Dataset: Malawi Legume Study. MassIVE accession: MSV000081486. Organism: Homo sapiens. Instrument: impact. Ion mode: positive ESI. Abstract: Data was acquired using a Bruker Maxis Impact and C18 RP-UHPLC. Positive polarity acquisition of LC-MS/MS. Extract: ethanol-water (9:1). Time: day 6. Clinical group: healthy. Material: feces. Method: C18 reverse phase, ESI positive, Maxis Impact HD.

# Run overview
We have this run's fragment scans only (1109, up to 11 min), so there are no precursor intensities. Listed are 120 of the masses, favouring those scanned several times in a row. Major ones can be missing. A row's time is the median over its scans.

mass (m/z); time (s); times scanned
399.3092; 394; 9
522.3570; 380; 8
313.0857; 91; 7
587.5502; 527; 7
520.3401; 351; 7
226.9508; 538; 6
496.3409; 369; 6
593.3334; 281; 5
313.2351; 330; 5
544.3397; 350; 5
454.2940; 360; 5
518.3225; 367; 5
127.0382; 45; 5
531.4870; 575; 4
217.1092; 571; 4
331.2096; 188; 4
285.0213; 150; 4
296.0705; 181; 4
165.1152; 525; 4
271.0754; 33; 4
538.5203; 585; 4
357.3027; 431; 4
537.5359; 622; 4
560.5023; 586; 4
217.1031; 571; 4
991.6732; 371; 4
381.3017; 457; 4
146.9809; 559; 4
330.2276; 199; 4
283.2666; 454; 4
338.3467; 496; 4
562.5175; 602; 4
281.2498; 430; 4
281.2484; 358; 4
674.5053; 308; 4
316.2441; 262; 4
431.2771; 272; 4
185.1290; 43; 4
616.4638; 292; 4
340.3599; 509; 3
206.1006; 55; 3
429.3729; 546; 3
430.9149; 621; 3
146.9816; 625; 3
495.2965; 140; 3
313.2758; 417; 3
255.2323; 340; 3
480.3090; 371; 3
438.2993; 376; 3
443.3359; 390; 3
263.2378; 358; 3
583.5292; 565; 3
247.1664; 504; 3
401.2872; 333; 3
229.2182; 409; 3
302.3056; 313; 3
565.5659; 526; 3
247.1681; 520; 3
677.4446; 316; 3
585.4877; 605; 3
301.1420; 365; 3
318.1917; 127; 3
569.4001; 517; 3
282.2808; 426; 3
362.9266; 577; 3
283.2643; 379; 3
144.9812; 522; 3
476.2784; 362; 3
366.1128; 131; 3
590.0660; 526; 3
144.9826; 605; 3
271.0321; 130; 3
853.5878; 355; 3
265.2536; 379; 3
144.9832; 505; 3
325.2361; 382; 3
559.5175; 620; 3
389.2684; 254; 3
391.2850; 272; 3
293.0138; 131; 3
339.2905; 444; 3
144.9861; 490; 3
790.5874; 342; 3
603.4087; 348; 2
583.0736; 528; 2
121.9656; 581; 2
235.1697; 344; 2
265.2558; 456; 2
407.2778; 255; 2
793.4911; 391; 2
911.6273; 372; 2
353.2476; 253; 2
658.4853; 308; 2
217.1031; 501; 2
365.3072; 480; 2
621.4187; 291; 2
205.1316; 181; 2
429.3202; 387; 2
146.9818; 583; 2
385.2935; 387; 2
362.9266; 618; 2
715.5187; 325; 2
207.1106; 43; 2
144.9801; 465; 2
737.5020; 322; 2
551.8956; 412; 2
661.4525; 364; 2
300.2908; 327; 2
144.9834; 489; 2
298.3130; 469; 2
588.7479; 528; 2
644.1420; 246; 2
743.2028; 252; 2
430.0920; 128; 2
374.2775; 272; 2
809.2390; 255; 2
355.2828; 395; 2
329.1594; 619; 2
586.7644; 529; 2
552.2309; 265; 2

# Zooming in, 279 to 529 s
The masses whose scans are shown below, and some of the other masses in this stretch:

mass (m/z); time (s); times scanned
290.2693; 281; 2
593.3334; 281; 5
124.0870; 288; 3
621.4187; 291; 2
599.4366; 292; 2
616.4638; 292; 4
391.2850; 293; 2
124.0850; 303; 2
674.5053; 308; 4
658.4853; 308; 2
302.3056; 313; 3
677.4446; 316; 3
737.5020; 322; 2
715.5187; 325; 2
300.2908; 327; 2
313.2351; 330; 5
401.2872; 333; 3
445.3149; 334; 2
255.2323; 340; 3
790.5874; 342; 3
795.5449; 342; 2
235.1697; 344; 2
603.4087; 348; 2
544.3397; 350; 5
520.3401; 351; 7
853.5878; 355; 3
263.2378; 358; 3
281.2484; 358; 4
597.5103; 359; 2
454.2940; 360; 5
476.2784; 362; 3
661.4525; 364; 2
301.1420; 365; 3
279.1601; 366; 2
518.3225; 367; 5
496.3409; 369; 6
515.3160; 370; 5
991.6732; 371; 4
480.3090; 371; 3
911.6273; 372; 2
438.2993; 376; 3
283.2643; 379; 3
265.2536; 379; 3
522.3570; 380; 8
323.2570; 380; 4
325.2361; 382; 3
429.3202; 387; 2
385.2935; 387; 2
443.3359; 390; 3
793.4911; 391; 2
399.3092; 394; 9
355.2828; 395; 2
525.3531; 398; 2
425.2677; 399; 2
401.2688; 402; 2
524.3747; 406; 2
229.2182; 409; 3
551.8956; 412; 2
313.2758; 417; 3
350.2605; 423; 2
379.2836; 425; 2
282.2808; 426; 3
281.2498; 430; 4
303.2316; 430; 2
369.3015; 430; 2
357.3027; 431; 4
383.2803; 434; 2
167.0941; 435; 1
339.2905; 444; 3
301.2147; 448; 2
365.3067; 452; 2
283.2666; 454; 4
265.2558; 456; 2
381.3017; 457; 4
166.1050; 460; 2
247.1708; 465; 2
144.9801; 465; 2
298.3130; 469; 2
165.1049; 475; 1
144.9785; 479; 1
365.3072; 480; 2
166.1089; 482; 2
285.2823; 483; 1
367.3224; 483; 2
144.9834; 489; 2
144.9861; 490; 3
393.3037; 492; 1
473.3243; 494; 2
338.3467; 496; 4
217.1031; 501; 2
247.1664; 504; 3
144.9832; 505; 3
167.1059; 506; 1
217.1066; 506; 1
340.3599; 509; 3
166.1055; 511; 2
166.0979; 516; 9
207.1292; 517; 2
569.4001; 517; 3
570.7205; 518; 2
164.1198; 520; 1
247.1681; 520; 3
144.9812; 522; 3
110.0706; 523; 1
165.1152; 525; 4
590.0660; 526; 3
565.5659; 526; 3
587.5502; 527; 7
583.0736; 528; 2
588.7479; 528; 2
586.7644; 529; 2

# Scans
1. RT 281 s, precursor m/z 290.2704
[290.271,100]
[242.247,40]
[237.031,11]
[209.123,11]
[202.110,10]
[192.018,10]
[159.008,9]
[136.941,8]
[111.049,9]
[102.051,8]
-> Best ion formula, uncertain: C16H36NO3+. This scan alone may not settle the call.

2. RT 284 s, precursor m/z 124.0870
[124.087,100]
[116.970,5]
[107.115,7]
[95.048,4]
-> Likely formula C6H9N3 ([M+H]+, ion C6H10N3+).

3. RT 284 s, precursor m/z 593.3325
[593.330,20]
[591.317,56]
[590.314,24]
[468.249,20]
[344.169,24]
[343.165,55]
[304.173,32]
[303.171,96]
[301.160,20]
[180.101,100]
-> Likely formula C33H44N4O6 ([M+H]+, ion C33H45N4O6+). Class: Tetrapyrroles and derivatives.
Assigned peaks: 593.330 = C33H45N4O6+ precursor; 468.249 = C26H34N3O5+; 343.165 = C19H23N2O4+; 303.171 = C17H23N2O3+; 301.160 = C22H21O+; 180.101 = C10H14NO2+
Structure candidates for C33H44N4O6 [M+H]+, most likely first: Urobilinogen, CCC1=C(C)C(Cc2[nH]c(Cc3[nH]c(CC4NC(=O)C(C)=C4CC)c(C)c3CCC(=O)O)c(CCC(=O)O)c2C)NC1=O 47%; CCC1=C(C)C(Cc2[nH]c(Cc3[nH]c(CC4NC(=O)C(CC)=C4C)c(C)c3CCC(=O)O)c(CCC(=O)O)c2C)NC1=O 4%; CCC1=C(C)C(Cc2[nH]c(Cc3[nH]c(C=C4NC(=O)C(C)C4CC)c(C)c3CCC(=O)O)c(CCC(=O)O)c2C)NC1=O 4%; not listed 45%

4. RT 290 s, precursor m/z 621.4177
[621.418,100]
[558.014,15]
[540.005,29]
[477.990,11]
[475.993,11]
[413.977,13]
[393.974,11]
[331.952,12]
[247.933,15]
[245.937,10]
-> Ion formula C30H62NaO11+; adduct and structure open. Another ion of the same compound would help confirm this. Much of the strong signal is not assigned to this ion.

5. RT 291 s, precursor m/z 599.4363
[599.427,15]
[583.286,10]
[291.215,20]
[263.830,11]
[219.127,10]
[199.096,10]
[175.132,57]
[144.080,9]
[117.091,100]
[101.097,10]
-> [M+H]+ of C30H62O11; best candidate, uncertain: PPG (10), CC(O)COC(C)COC(C)COC(C)COC(C)COC(C)COC(C)COC(C)COC(C)COC(C)CO. Class: Organooxygen compounds.
Assigned peaks: 291.215 = C15H31O5+; 199.096 = C10H15O4+; 175.132 = C9H19O3+; 117.091 = C6H13O2+; 101.097 = C6H13O+
Structure candidates for C30H62O11 [M+H]+, most likely first: PPG (10), CC(O)COC(C)COC(C)COC(C)COC(C)COC(C)COC(C)COC(C)COC(C)COC(C)CO 53%; CC(O)COC(C)COC(C)COC(C)COC(C)COCC(C)OCC(C)OCC(C)OCC(C)OCC(C)O 18%; not listed 29%

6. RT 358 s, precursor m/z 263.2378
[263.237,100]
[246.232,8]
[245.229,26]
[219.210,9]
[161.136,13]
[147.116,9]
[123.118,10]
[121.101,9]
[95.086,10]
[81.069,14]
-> Ion formula C18H31O+; adduct and structure open. This scan alone may not settle the call.

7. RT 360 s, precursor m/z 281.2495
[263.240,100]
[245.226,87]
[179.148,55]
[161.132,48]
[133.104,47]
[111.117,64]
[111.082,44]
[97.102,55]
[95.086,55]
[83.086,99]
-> Ion formula C18H33O2+; adduct and structure open.

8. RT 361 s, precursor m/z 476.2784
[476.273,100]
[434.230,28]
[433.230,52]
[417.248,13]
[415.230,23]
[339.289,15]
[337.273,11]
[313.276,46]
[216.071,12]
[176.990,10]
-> Best ion formula, uncertain: C21H44NNaO7P+. This scan alone may not settle the call.

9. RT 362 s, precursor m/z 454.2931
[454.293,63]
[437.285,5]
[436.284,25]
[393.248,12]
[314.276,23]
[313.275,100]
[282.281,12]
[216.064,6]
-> [M+H]+ of LPE 16:0, C21H44NO7P (rule-based lipid annotation).
Assigned peaks: 454.293 = C21H45NO7P+ precursor; 436.284 = C21H43NO6P+ loss of H2O; 313.275 = C19H37O3+; 282.281 = C18H36NO+

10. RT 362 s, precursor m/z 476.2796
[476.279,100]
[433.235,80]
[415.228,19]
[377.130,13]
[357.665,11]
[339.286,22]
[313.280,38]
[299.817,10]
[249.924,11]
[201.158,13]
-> Comes out with scan 9, and the two masses fit one molecule, C21H44NO7P, as [M+H]+ there and [M+Na]+ here. From this scan alone: Best ion formula, uncertain: C28H39NNaO4+. Another ion of the same compound would help confirm this.

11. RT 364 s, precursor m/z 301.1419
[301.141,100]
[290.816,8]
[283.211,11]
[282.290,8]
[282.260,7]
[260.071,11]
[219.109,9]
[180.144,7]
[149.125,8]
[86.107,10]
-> Best ion formula, uncertain: C16H22NaO4+. This scan alone may not settle the call.

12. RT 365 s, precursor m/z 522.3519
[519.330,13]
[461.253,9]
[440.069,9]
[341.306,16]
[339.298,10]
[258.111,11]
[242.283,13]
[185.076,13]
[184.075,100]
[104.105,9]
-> Ion formula C26H53NO7P+; adduct and structure open. Class: Glycerophospholipids. This scan alone may not settle the call.
Assigned peaks: 341.306 = C21H41O3+; 242.283 = C16H36N+; 184.075 = C12H10NO+

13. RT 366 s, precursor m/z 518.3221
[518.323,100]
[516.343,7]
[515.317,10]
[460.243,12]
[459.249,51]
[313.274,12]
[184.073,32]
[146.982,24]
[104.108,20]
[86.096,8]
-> Likely the lipid LPC 16:0 (C24H50NO7P, [M+Na]+).
Assigned peaks: 518.323 = C24H50NNaO7P+ precursor; 460.243 = C20H40NNaO7P+ loss of C4H10; 459.249 = C21H41NaO7P+ loss of C3H9N; 313.274 = C19H37O3+; 146.982 = C2H5NaO4P+; 104.108 = C5H14NO+; 86.096 = C5H12N+

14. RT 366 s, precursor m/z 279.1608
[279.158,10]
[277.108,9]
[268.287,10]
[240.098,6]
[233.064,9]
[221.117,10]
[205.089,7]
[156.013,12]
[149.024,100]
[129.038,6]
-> Likely formula C16H22O4 ([M+H]+, ion C16H23O4+). Class: Benzene and substituted derivatives. This scan alone may not settle the call.
Assigned peaks: 279.158 = C16H23O4+ precursor; 221.117 = C13H17O3+ loss of C3H6O; 149.024 = C8H5O3+
Structure candidates for C16H22O4 [M+H]+, most likely first: Dibutyl phthalate, CCCCOC(=O)c1ccccc1C(=O)OCCCC 27%; Octyl hydrogen phthalate, CCCCCCCCOC(=O)c1ccccc1C(=O)O 5%; Diisobutyl phthalate, CC(C)COC(=O)c1ccccc1C(=O)OCC(C)C 4%; MEHP, CCCCC(CC)COC(=O)c1ccccc1C(=O)O 4%; not listed 60%

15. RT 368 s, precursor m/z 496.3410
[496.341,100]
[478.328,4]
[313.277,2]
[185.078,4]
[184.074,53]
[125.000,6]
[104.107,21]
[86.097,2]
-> Comes out with scan 13, and together they fit one molecule, C24H50NO7P, as [M+Na]+ there and [M+H]+ here. lysophosphatidylcholine; LPC 16:0; C24H50NO7P; [M+H]+.
Assigned peaks: 496.341 = C24H51NO7P+ precursor; 478.328 = C24H49NO6P+ loss of H2O; 184.074 = C5H15NO4P+; 125.000 = C2H6O4P+; 104.107 = C5H14NO+; 86.097 = C5H12N+

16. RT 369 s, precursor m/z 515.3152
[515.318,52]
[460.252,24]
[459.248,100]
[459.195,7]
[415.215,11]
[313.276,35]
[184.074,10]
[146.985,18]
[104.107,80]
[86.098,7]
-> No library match. No formula scored well. Low-mass fragments fit 104.107 C5H14NO+, 86.098 C5H12N+.

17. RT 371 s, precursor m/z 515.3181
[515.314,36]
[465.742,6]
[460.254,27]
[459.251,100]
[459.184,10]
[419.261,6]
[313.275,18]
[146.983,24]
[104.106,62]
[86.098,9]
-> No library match. No formula scored well. Low-mass fragments fit 104.106 C5H14NO+, 86.098 C5H12N+.

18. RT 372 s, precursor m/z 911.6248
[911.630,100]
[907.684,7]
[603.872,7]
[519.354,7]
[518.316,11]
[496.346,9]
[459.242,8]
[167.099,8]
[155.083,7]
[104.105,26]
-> Ion formula C45H92NaO16+; adduct and structure open. Another ion of the same compound would help confirm this.

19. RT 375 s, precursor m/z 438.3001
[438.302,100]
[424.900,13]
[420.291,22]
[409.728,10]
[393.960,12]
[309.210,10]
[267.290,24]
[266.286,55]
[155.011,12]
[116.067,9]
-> Ion formula C21H45NO6P+; adduct and structure open. This scan alone may not settle the call.

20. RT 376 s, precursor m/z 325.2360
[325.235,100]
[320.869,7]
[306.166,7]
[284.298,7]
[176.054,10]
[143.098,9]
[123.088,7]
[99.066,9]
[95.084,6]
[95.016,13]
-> Ion formula C17H34NaO4+; adduct and structure open. Another ion of the same compound would help confirm this.

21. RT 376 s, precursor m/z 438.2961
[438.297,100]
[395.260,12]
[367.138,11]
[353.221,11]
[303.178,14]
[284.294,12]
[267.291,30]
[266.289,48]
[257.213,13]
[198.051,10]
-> Ion formula C21H45NO6P+; adduct and structure open. This scan alone may not settle the call.

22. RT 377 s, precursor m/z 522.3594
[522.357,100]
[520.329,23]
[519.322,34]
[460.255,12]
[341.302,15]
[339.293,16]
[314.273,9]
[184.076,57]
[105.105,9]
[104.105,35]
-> Ion formula C26H53NO7P+; adduct and structure open. This scan alone may not settle the call.

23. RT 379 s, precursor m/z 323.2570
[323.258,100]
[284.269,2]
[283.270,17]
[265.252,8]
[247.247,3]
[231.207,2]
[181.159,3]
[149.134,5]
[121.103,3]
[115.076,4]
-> Ion formula C20H35O3+; adduct and structure open. This scan alone may not settle the call.

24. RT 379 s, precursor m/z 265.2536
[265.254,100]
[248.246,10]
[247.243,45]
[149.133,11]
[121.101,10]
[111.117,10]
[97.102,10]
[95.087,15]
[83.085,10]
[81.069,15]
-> Tentatively the lipid FA 18:1 (C18H34O2, [M+H-H2O]+).
Assigned peaks: 265.254 = C18H33O+ precursor; 247.243 = C18H31+ loss of H2O; 149.133 = C11H17+; 121.101 = C9H13+; 111.117 = C8H15+; 97.102 = C7H13+; 83.085 = C6H11+; 81.069 = C6H9+

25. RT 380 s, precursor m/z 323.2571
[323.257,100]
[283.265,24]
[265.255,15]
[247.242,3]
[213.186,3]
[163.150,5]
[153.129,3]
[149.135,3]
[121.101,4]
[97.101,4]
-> Best ion formula, uncertain: C18H36NaO3+.
Assigned peaks: 323.257 = C18H36NaO3+ precursor; 283.265 = C18H35O2+ loss of HNaO; 247.242 = C18H31+; 213.186 = C13H25O2+; 121.101 = C9H13+; 97.101 = C7H13+

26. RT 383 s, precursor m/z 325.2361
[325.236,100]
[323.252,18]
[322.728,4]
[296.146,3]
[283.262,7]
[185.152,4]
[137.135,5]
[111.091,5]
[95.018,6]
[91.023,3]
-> Ion formula C17H34NaO4+; adduct and structure open. Another ion of the same compound would help confirm this.

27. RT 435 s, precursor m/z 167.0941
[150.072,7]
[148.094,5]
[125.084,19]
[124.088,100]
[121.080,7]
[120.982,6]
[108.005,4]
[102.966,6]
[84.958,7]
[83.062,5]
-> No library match. No formula scored well. Losses from the precursor: C2H2O to 125.084, HNCO to 124.088.

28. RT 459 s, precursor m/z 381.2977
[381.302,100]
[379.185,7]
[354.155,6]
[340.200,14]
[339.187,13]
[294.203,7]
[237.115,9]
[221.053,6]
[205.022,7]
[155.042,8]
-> Best ion formula, uncertain: C23H41O4+. This scan alone may not settle the call.

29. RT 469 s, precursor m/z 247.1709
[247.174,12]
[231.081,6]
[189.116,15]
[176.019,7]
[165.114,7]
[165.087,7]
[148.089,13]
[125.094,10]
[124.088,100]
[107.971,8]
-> Best ion formula, uncertain: C16H23O2+. This scan alone may not settle the call.

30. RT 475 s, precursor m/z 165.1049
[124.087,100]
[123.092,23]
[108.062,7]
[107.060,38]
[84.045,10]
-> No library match. No formula scored well.

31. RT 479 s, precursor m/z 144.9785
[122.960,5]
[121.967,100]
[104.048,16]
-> Likely inorganic or metal-containing ion.

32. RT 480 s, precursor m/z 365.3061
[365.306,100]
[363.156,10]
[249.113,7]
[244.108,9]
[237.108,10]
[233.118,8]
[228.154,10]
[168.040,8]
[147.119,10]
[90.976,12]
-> Best ion formula, uncertain: C21H42NaO3+. Another ion of the same compound would help confirm this.

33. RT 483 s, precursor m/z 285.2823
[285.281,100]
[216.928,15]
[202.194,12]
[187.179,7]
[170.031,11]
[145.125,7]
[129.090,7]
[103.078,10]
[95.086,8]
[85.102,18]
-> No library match. No formula scored well. Low-mass fragments fit 85.102 C6H13+.

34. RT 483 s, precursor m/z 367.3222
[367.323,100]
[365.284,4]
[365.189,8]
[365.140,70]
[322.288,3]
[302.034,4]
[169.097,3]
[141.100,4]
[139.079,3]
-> Best ion formula, uncertain: C23H43O3+. This scan alone may not settle the call.

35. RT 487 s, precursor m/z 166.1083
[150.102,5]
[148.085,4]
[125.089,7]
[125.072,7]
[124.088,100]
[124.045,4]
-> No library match. No formula scored well.

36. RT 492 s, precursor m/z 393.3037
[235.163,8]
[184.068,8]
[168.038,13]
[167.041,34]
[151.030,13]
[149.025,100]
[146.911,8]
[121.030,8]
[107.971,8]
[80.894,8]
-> Best ion formula, uncertain: C24H41O4+. This scan alone may not settle the call. Much of the strong signal is not assigned to this ion.

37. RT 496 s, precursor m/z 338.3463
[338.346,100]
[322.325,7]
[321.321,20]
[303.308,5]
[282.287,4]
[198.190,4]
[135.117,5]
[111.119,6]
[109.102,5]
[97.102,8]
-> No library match. No formula scored well. Losses from the precursor: NH3 to 321.321, H2O + NH3 to 303.308. Low-mass fragments fit 135.117 C10H15+, 109.102 C8H13+, 97.102 C7H13+.

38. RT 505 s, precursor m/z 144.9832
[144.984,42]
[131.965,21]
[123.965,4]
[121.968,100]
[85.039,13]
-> Best ion formula, uncertain: C5H2N2NaS+. This scan alone may not settle the call. Much of the strong signal is not assigned to this ion.

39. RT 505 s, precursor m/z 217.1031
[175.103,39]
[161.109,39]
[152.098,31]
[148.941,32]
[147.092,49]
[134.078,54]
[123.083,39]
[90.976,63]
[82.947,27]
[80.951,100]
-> Likely inorganic or metal-containing ion. This scan alone may not settle the call.

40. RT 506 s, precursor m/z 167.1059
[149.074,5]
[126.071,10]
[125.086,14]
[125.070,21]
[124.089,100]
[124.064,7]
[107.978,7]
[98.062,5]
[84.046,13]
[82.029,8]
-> Best ion formula, uncertain: C10H15O2+. This scan alone may not settle the call.
Structure candidates for C10H14O2 [M+H]+, most likely first: 2-methoxy-4-propylphenol, CCCc1ccc(O)c(OC)c1 14%; 1-(2-methoxy-1-methylcyclohexa-2,5-dien-1-yl)ethanone, COC1=CCC=CC1(C)C(C)=O 3%; not listed 83%

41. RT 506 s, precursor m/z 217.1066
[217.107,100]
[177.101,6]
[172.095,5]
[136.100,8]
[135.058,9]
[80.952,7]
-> Likely inorganic or metal-containing ion. This scan alone may not settle the call.

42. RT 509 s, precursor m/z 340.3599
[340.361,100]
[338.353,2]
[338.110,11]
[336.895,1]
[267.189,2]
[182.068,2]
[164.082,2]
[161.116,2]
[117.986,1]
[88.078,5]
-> Best ion formula, uncertain: C22H46NO+. This scan alone may not settle the call.

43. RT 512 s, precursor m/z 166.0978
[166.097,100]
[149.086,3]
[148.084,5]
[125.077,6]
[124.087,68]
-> Likely formula C8H11N3O ([M+H]+, ion C8H12N3O+). This scan alone may not settle the call.
Assigned peaks: 166.097 = C8H12N3O+ precursor; 124.087 = C6H10N3+ loss of C2H2O
Structure candidates for C8H11N3O [M+H]+, most likely first: N-(4,6-dimethylpyrimidin-2-yl)acetamide, CC(=O)Nc1nc(C)cc(C)n1 11%; not listed 89%

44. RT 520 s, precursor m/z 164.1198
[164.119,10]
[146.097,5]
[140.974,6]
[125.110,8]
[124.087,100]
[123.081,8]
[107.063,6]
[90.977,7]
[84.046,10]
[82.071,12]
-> Best ion formula, uncertain: C9H14N3+. This scan alone may not settle the call.
Assigned peaks: 164.119 = C9H14N3+ precursor; 124.087 = C6H10N3+ loss of C3H4

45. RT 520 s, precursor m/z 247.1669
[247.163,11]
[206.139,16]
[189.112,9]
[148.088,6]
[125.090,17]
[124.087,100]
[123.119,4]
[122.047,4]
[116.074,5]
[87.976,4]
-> Ion formula C12H19N6+; adduct and structure open. This scan alone may not settle the call.
Assigned peaks: 206.139 = C10H16N5+ loss of C2H3N; 148.088 = C8H10N3+ loss of C4H9N3; 124.087 = C6H10N3+

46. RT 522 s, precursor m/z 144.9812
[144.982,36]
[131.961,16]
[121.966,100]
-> Likely inorganic or metal-containing ion.

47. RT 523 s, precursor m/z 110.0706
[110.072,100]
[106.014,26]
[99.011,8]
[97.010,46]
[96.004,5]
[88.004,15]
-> Likely formula C5H7N3 ([M+H]+, ion C5H8N3+).

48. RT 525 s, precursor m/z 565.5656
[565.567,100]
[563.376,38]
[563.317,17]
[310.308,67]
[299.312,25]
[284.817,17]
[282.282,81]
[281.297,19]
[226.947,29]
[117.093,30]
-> Best ion formula, uncertain: C36H73N2O2+. This scan alone may not settle the call. Much of the strong signal is not assigned to this ion.

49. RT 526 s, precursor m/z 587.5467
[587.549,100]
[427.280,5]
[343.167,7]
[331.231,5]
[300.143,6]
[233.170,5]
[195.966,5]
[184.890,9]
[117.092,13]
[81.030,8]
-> Best ion formula, uncertain: C36H72N2NaO2+. Another ion of the same compound would help confirm this.

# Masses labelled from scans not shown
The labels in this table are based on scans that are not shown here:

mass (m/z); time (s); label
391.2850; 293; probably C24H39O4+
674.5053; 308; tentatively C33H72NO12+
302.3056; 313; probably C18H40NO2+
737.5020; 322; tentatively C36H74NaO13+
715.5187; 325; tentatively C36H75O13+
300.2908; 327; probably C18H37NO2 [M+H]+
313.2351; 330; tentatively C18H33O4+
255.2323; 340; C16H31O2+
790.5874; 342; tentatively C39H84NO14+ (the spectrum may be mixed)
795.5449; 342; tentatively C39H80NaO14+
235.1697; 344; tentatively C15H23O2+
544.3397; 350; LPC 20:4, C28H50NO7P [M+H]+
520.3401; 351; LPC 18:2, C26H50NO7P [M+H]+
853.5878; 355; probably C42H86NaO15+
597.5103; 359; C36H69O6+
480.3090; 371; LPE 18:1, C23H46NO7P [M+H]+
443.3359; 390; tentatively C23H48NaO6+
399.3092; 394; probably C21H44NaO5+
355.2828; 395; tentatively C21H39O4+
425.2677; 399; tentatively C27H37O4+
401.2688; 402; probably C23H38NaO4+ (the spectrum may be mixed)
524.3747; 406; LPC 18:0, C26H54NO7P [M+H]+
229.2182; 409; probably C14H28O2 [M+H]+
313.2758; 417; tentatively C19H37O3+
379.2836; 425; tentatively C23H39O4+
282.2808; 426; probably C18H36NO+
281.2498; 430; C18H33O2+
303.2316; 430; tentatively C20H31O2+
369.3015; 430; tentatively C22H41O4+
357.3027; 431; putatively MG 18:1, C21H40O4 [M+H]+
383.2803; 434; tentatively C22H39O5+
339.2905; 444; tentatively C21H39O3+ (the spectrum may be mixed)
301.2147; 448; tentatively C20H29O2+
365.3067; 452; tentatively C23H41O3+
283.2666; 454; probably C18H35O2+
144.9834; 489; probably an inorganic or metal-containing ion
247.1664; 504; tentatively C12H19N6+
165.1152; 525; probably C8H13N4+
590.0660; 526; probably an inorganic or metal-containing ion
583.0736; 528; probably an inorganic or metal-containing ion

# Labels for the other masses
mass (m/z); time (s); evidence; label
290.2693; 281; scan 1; tentatively C16H36NO3+
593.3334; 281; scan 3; probably C33H44N4O6 [M+H]+
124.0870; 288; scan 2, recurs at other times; probably C6H9N3 [M+H]+ (perhaps background, or a peak's tail)
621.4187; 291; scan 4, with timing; probably [M+Na]+ of the molecule that gives 599.4366 (tentatively PPG (10)), usually a lab contaminant
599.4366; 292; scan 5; tentatively PPG (10), C30H62O11 [M+H]+, usually a lab contaminant
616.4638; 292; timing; probably [M+NH4]+ of the molecule that gives 599.4366 (tentatively PPG (10)), usually a lab contaminant
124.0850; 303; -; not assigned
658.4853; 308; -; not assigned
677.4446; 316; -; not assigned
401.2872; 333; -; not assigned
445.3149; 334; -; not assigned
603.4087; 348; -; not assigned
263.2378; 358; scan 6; probably C18H31O+
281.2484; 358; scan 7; probably C18H33O2+
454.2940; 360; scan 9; LPE 16:0, C21H44NO7P [M+H]+
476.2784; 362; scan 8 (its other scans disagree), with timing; probably [M+Na]+ of the molecule that gives 454.2940 (LPE 16:0)
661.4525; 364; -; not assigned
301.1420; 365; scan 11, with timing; probably [M+Na]+ of the molecule that gives 279.1601 (C16H22O4)
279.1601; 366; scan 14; probably C16H22O4 [M+H]+
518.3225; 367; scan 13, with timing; probably [M+Na]+ of the molecule that gives 496.3409 (LPC 16:0)
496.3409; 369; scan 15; LPC 16:0, C24H50NO7P [M+H]+
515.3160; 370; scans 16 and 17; not assigned
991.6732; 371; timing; probably [2M+H]+ of the molecule that gives 496.3409 (LPC 16:0)
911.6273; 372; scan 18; probably C45H92NaO16+
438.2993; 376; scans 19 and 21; probably C21H45NO6P+
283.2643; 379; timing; probably [M+H]+ of the molecule that gives 265.2536 (tentatively FA 18:1)
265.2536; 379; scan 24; tentatively FA 18:1, C18H34O2 [M+H-H2O]+
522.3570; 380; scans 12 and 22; probably C26H53NO7P+
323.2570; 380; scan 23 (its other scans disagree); probably C20H35O3+
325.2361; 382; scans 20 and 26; probably C17H34NaO4+
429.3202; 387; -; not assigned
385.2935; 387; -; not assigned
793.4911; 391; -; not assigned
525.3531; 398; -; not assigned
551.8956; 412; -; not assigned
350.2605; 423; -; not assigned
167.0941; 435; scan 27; not assigned
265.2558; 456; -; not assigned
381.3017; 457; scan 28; tentatively C23H41O4+
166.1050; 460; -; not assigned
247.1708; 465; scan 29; tentatively C16H23O2+
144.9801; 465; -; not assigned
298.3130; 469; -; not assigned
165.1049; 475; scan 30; not assigned
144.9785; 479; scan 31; probably an inorganic or metal-containing ion
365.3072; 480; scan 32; tentatively C21H42NaO3+
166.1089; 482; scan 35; not assigned
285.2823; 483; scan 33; not assigned
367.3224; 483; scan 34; tentatively C23H43O3+
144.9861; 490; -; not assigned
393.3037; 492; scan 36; tentatively C24H41O4+ (the spectrum may be mixed)
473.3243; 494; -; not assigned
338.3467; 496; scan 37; not assigned
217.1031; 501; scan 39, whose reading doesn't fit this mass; not assigned
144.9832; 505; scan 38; tentatively C5H2N2NaS+ (the spectrum may be mixed)
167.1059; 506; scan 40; tentatively C10H15O2+
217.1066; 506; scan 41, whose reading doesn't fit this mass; not assigned
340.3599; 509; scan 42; tentatively C22H46NO+
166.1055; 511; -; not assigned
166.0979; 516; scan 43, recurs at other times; probably C8H11N3O [M+H]+ (perhaps background, or a peak's tail)
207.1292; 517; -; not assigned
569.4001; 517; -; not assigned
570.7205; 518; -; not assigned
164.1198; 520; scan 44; tentatively C9H14N3+
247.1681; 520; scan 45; probably C12H19N6+
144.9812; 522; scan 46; probably an inorganic or metal-containing ion
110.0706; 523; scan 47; probably C5H7N3 [M+H]+
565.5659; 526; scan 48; tentatively C36H73N2O2+ (the spectrum may be mixed)
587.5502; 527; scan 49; tentatively C36H72N2NaO2+
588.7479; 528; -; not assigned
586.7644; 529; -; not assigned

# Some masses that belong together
- At 292 s, 3 masses probably come from one molecule, tentatively PPG (10) (C30H62O11), usually a lab contaminant: 599.4366 [M+H]+, 621.4187 [M+Na]+ and 616.4638 [M+NH4]+.
- At 360 s, 2 masses probably come from one molecule, LPE 16:0 (C21H44NO7P): 454.2940 [M+H]+ and 476.2784 [M+Na]+.
- At 366 s, 2 masses probably come from one molecule, C16H22O4: 279.1601 [M+H]+ and 301.1420 [M+Na]+.
- At 369 s, 3 masses probably come from one molecule, LPC 16:0 (C24H50NO7P): 496.3409 [M+H]+, 518.3225 [M+Na]+ and 991.6732 [2M+H]+.
- At 379 s, 2 masses probably come from one molecule, tentatively FA 18:1 (C18H34O2): 265.2536 [M+H-H2O]+ and 283.2643 [M+H]+.